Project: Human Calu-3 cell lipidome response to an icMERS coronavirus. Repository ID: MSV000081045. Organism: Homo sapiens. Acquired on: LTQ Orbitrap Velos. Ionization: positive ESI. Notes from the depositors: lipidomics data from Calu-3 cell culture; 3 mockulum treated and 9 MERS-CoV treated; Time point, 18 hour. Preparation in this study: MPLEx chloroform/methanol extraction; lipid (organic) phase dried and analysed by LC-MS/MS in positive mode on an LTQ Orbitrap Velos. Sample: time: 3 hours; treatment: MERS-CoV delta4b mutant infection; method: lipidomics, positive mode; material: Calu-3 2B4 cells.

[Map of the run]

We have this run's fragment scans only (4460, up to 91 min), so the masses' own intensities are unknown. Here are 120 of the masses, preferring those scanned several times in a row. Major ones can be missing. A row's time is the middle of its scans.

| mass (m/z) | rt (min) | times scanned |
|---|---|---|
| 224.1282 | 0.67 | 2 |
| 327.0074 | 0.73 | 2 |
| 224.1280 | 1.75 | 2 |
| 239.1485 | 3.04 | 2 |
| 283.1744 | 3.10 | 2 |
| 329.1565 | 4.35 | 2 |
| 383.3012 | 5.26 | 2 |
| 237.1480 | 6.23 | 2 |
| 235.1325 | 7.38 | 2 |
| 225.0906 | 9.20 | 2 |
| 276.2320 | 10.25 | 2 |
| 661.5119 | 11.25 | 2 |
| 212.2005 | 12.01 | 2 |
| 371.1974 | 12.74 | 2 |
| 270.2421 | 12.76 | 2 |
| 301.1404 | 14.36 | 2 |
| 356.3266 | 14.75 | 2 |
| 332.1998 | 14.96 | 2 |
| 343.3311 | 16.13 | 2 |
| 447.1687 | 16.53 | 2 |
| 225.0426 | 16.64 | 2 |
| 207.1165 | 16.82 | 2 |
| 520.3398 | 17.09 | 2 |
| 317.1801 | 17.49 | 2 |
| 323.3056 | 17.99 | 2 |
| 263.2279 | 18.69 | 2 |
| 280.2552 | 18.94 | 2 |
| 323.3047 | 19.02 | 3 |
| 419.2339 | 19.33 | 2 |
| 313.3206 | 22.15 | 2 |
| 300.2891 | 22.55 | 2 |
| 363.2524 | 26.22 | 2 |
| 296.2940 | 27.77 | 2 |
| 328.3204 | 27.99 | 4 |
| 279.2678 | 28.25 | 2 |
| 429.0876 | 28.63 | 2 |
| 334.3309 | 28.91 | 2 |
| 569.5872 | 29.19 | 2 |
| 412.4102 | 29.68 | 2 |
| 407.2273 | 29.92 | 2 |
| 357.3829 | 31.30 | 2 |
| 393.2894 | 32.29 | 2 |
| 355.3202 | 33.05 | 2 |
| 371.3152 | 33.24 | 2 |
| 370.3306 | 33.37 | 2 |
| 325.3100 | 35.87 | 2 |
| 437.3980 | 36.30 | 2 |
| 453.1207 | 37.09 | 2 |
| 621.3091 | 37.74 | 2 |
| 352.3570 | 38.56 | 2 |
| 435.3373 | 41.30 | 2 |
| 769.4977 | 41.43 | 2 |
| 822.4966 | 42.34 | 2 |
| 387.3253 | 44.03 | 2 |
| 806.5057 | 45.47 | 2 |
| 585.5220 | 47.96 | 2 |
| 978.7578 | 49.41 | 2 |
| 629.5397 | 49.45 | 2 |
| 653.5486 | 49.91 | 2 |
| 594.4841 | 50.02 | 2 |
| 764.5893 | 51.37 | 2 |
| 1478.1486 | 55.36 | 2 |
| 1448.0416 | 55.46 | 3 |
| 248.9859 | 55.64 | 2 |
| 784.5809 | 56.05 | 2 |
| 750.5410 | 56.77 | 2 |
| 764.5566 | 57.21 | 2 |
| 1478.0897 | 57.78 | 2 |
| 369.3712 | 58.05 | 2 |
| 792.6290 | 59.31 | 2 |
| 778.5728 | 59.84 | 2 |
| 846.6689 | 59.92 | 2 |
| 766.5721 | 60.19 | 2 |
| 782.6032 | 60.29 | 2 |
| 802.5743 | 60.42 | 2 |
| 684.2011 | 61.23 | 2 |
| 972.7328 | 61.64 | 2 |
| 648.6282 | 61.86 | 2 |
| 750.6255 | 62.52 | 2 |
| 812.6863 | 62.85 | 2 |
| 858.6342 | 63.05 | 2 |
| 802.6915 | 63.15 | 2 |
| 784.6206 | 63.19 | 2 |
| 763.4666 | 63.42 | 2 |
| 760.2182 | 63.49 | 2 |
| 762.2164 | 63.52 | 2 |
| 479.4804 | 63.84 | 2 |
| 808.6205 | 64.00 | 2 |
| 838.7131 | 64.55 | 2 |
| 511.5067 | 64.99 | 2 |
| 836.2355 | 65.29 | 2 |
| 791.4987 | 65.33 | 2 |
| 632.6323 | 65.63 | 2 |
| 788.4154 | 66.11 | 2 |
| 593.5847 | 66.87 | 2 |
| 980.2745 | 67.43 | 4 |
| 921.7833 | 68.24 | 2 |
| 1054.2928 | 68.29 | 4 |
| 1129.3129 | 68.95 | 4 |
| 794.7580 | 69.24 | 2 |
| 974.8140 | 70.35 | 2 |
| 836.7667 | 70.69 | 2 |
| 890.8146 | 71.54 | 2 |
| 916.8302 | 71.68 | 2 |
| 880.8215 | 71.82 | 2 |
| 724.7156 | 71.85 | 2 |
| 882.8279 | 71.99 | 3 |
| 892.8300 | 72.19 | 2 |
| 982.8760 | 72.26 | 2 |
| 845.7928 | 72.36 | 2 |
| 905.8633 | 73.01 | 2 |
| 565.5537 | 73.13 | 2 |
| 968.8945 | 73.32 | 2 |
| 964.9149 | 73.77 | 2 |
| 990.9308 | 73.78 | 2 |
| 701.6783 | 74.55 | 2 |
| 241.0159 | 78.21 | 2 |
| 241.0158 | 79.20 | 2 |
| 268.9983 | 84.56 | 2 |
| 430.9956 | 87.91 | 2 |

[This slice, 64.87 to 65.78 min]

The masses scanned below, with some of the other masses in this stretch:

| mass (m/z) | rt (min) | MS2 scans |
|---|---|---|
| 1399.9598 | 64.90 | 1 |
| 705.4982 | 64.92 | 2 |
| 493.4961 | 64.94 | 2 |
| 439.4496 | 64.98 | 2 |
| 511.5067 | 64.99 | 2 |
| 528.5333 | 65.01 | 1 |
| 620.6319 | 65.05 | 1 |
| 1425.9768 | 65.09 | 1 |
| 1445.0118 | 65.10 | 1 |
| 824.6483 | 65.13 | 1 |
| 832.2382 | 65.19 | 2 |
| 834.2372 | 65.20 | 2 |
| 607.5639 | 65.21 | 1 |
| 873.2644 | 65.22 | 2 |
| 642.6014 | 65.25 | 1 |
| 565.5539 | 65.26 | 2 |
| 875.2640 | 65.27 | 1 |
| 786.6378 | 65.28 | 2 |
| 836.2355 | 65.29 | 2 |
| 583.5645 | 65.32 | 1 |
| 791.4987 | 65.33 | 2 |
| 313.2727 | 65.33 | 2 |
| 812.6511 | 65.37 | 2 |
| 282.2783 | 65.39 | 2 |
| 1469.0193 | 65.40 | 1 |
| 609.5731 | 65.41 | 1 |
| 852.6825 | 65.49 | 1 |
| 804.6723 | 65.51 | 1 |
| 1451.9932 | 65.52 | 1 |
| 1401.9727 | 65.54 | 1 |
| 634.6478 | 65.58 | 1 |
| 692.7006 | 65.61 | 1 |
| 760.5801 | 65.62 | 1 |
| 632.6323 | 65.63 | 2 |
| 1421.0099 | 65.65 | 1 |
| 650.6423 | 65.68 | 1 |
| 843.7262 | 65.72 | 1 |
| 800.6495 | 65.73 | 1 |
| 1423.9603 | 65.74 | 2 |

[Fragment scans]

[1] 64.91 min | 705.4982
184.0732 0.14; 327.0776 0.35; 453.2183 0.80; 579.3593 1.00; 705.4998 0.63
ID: Best ion formula, uncertain: C45H70O4P+. This scan alone may not settle the call. Confidence 0.71.
Structure candidates for C45H69O4P [M+H]+, most likely first:
- tris(4-nonylphenyl) phosphate, CCCCCCCCCc1ccc(OP(=O)(Oc2ccc(CCCCCCCCC)cc2)Oc2ccc(CCCCCCCCC)cc2)cc1: 0.05
- tris(2-nonylphenyl) phosphate, CCCCCCCCCc1ccccc1OP(=O)(Oc1ccccc1CCCCCCCCC)Oc1ccccc1CCCCCCCCC: 0.05
- something else: 0.90
Annotated peaks:
- 327.0776 C18H16O4P+
- 453.2183 C27H34O4P+
- 579.3593 C36H52O4P+ loss of C9H18
- 705.4998 C45H70O4P+ precursor

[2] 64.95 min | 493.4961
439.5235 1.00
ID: Best ion formula, uncertain: C33H65O2+. This scan alone may not settle the call. Some main peaks are unassigned, so the spectrum may be mixed.

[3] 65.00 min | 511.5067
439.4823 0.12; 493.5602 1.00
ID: Ion formula C33H67O3+; adduct and structure open. This scan alone may not settle the call. Some main peaks are unassigned, so the spectrum may be mixed.

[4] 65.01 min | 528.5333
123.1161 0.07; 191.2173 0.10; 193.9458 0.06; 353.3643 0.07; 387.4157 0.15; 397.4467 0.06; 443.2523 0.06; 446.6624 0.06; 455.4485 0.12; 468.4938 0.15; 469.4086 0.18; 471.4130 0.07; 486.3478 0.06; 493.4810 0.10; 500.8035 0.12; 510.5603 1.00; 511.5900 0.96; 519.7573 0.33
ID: Best ion formula, uncertain: C33H70NO3+. This scan alone may not settle the call.

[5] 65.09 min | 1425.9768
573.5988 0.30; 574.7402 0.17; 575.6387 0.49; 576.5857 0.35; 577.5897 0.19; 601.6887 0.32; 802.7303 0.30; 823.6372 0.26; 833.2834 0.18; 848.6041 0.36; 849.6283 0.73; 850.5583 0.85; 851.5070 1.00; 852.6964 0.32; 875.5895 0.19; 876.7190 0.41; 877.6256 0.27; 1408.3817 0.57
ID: Best ion formula, uncertain: C79H143O17P2+. Another ion of the same compound would help confirm this. Some main peaks are unassigned, so the spectrum may be mixed.

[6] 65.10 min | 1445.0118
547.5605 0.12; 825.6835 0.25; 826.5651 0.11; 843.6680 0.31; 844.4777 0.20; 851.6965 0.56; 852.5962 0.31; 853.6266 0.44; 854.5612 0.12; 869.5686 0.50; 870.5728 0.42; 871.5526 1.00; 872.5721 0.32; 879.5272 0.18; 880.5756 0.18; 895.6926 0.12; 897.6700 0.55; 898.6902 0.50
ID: Best ion formula, uncertain: C79H146NO17P2+. What was isolated is the M+2 isotope of that ion.

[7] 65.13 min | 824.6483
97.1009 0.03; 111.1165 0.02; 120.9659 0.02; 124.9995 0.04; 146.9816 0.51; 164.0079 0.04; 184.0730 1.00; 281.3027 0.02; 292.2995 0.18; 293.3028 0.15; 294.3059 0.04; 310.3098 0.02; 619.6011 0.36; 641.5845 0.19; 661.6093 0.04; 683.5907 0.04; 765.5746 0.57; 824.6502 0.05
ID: Best ion formula, uncertain: C46H92NNaO7P+. Confidence 0.74. Class: Glycerophospholipids.
Annotated peaks:
- 146.9816 C2H5NaO4P+
- 292.2995 C20H38N+
- 765.5746 C43H83NaO7P+ loss of C3H9N
- 824.6502 C46H92NNaO7P+ precursor

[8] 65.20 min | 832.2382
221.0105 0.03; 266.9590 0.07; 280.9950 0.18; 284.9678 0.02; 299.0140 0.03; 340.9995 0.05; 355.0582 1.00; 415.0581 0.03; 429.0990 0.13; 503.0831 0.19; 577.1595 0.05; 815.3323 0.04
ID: Reads as siloxane background ion. This scan alone may not settle the call. Confidence 0.93.

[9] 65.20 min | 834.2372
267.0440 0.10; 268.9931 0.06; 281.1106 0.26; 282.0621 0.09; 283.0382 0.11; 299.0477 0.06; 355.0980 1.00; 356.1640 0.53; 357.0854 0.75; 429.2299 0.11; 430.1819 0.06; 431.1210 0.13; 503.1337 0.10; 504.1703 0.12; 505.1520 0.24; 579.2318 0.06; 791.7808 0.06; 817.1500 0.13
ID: Reads as siloxane background ion. This scan alone may not settle the call. Confidence 0.93.

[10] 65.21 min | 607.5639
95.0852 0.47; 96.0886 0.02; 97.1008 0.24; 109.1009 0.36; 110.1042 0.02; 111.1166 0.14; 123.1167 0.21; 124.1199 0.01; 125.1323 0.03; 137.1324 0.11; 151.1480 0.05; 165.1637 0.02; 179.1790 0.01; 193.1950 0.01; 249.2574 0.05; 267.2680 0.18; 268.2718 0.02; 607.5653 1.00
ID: Ion formula C39H75O4+; adduct and structure open. Confidence 1.00. Class: Glycerolipids.
Annotated peaks:
- 95.0852 C7H11+
- 97.1008 C7H13+
- 109.1009 C8H13+
- 111.1166 C8H15+
- 123.1167 C9H15+
- 125.1323 C9H17+
- 137.1324 C10H17+
- 151.1480 C11H19+
- 165.1637 C12H21+
- 249.2574 C18H33+
- 267.2680 C18H35O+
- 607.5653 C39H75O4+ precursor

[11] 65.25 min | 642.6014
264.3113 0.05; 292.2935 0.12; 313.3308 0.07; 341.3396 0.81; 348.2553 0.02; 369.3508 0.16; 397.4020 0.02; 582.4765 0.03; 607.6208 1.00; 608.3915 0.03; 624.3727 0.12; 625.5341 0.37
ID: Best ion formula, uncertain: C39H80NO5+.

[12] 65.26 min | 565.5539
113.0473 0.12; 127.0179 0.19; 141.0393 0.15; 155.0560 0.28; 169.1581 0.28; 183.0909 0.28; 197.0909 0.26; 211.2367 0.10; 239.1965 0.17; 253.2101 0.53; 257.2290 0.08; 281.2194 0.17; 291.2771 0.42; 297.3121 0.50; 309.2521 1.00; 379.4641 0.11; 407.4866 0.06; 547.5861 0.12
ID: Best ion formula, uncertain: C37H73O3+. Another ion of the same compound would help confirm this. Some main peaks are unassigned, so the spectrum may be mixed.

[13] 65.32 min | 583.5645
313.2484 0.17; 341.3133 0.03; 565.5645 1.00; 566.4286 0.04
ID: Best ion formula, uncertain: C37H75O4+. This scan alone may not settle the call. Some main peaks are unassigned, so the spectrum may be mixed.

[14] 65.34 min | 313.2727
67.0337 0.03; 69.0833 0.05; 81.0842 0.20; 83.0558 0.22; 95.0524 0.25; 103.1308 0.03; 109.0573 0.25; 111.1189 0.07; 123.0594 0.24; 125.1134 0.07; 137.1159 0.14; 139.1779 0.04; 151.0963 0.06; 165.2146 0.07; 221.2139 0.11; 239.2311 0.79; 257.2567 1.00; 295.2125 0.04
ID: Best ion formula, uncertain: C19H37O3+. This scan alone may not settle the call.

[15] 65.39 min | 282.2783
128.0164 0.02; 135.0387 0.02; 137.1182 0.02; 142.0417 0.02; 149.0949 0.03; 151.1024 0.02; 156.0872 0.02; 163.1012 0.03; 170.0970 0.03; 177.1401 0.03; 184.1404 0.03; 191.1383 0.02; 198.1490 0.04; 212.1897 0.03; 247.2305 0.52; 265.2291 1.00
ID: Best ion formula, uncertain: C18H36NO+. This scan alone may not settle the call. Some main peaks are unassigned, so the spectrum may be mixed.

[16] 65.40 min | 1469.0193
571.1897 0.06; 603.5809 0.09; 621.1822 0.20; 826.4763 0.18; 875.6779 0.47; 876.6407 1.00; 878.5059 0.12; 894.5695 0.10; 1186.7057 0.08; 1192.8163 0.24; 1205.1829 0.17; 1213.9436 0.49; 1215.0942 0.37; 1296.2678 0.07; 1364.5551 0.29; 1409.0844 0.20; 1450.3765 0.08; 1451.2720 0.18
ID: Best ion formula, uncertain: C81H148NO17P2+. Some main peaks are unassigned, so the spectrum may be mixed.

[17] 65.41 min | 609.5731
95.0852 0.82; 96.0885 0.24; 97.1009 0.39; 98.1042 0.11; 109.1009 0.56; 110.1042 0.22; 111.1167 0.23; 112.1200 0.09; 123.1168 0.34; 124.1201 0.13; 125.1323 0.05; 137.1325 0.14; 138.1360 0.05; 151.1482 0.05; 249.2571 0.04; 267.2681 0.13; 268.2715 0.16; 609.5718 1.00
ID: Fragments with one fitting formula: 151.1482 C11H19+, 137.1325 C10H17+, 125.1323 C9H17+, 123.1168 C9H15+, 111.1167 C8H15+, 109.1009 C8H13+, 97.1009 C7H13+, 95.0852 C7H11+.

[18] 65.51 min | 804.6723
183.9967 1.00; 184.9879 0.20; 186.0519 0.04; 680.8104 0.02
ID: Best ion formula, uncertain: C46H93NO7P+. What was isolated is the M+2 isotope of that ion.

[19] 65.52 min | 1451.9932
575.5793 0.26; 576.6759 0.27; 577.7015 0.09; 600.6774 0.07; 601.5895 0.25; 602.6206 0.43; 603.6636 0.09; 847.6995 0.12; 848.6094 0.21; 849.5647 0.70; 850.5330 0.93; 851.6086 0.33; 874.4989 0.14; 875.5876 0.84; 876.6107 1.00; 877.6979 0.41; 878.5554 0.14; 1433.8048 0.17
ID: Best ion formula, uncertain: C81H145O17P2+. Another ion of the same compound would help confirm this. Some main peaks are unassigned, so the spectrum may be mixed.

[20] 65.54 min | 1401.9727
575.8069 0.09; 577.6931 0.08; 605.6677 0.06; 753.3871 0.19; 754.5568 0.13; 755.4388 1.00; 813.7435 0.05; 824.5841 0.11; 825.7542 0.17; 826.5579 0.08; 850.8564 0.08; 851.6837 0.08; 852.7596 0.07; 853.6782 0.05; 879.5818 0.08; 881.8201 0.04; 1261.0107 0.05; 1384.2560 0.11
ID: Best ion formula, uncertain: C77H143O17P2+. Another ion of the same compound would help confirm this. Some main peaks are unassigned, so the spectrum may be mixed.

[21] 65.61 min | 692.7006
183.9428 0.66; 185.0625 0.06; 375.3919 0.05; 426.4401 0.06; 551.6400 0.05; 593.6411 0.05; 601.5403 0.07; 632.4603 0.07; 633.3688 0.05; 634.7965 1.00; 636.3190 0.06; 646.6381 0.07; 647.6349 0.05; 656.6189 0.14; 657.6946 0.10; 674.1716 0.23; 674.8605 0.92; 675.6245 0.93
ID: Reads as inorganic or metal-containing ion. Confidence 0.65.

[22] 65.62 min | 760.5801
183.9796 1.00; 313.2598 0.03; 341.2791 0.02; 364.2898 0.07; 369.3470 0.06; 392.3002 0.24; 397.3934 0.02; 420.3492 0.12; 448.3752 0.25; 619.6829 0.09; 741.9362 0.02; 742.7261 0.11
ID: Best ion formula, uncertain: C42H83NO8P+. This scan alone may not settle the call. Confidence 0.55.

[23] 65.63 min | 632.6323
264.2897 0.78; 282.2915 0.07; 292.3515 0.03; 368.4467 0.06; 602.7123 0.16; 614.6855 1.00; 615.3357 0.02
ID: Ion formula C42H82NO2+; adduct and structure open. This scan alone may not settle the call. Some main peaks are unassigned, so the spectrum may be mixed.

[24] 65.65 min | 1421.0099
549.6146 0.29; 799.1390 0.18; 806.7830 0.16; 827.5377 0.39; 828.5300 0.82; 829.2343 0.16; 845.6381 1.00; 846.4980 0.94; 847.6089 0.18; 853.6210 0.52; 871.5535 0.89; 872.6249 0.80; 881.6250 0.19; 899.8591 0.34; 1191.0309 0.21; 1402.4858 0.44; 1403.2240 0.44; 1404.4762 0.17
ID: Best ion formula, uncertain: C77H146NO17P2+. What was isolated is the M+2 isotope of that ion.

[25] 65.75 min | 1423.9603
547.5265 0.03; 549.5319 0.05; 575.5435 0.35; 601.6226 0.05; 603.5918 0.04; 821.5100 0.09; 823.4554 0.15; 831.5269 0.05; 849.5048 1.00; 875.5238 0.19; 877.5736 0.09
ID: Best ion formula, uncertain: C77H142NaO17P2+. This scan alone may not settle the call. Some main peaks are unassigned, so the spectrum may be mixed.

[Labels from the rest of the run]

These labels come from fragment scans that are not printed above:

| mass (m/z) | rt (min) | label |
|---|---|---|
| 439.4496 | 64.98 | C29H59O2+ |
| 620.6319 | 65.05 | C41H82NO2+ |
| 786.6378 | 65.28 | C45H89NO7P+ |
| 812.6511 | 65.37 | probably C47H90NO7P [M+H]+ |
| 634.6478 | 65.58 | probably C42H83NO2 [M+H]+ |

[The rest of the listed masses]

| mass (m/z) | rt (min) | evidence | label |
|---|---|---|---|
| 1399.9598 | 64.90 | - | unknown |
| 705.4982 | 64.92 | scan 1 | tentatively C45H70O4P+ |
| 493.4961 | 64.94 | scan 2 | tentatively C33H65O2+ (the spectrum may be mixed) |
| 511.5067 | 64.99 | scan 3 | probably C33H67O3+ (the spectrum may be mixed) |
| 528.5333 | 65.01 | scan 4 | tentatively C33H70NO3+ |
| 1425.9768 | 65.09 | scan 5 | tentatively C79H143O17P2+ (the spectrum may be mixed) |
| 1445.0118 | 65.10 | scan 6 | perhaps an isotope peak of C79H146NO17P2+ |
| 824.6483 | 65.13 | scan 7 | tentatively C46H92NNaO7P+ |
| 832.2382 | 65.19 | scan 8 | probably a siloxane background ion |
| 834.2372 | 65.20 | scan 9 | probably a siloxane background ion |
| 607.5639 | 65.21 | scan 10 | C39H75O4+ |
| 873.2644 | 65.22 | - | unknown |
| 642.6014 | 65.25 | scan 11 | tentatively C39H80NO5+ |
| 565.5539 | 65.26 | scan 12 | tentatively C37H73O3+ (the spectrum may be mixed) |
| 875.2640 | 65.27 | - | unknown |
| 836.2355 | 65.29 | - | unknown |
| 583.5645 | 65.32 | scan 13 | tentatively C37H75O4+ (the spectrum may be mixed) |
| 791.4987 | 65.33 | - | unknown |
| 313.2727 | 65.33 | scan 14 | tentatively C19H37O3+ |
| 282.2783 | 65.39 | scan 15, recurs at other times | tentatively C18H36NO+ (the spectrum may be mixed) (perhaps background, or a peak's tail) |
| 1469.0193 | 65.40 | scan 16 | tentatively C81H148NO17P2+ (the spectrum may be mixed) |
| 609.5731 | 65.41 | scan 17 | unknown |
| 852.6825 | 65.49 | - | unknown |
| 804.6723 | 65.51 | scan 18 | perhaps an isotope peak of C46H93NO7P+ |
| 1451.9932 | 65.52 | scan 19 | tentatively C81H145O17P2+ (the spectrum may be mixed) |
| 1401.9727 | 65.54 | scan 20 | tentatively C77H143O17P2+ (the spectrum may be mixed) |
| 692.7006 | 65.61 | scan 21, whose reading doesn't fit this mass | unknown |
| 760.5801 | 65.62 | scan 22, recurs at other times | tentatively C42H83NO8P+ (perhaps background, or a peak's tail) |
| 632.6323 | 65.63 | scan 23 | probably C42H82NO2+ (the spectrum may be mixed) |
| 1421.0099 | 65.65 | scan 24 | perhaps an isotope peak of C77H146NO17P2+ |
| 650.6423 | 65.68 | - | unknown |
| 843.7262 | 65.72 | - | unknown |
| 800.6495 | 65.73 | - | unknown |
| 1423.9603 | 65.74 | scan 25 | tentatively C77H142NaO17P2+ (the spectrum may be mixed) |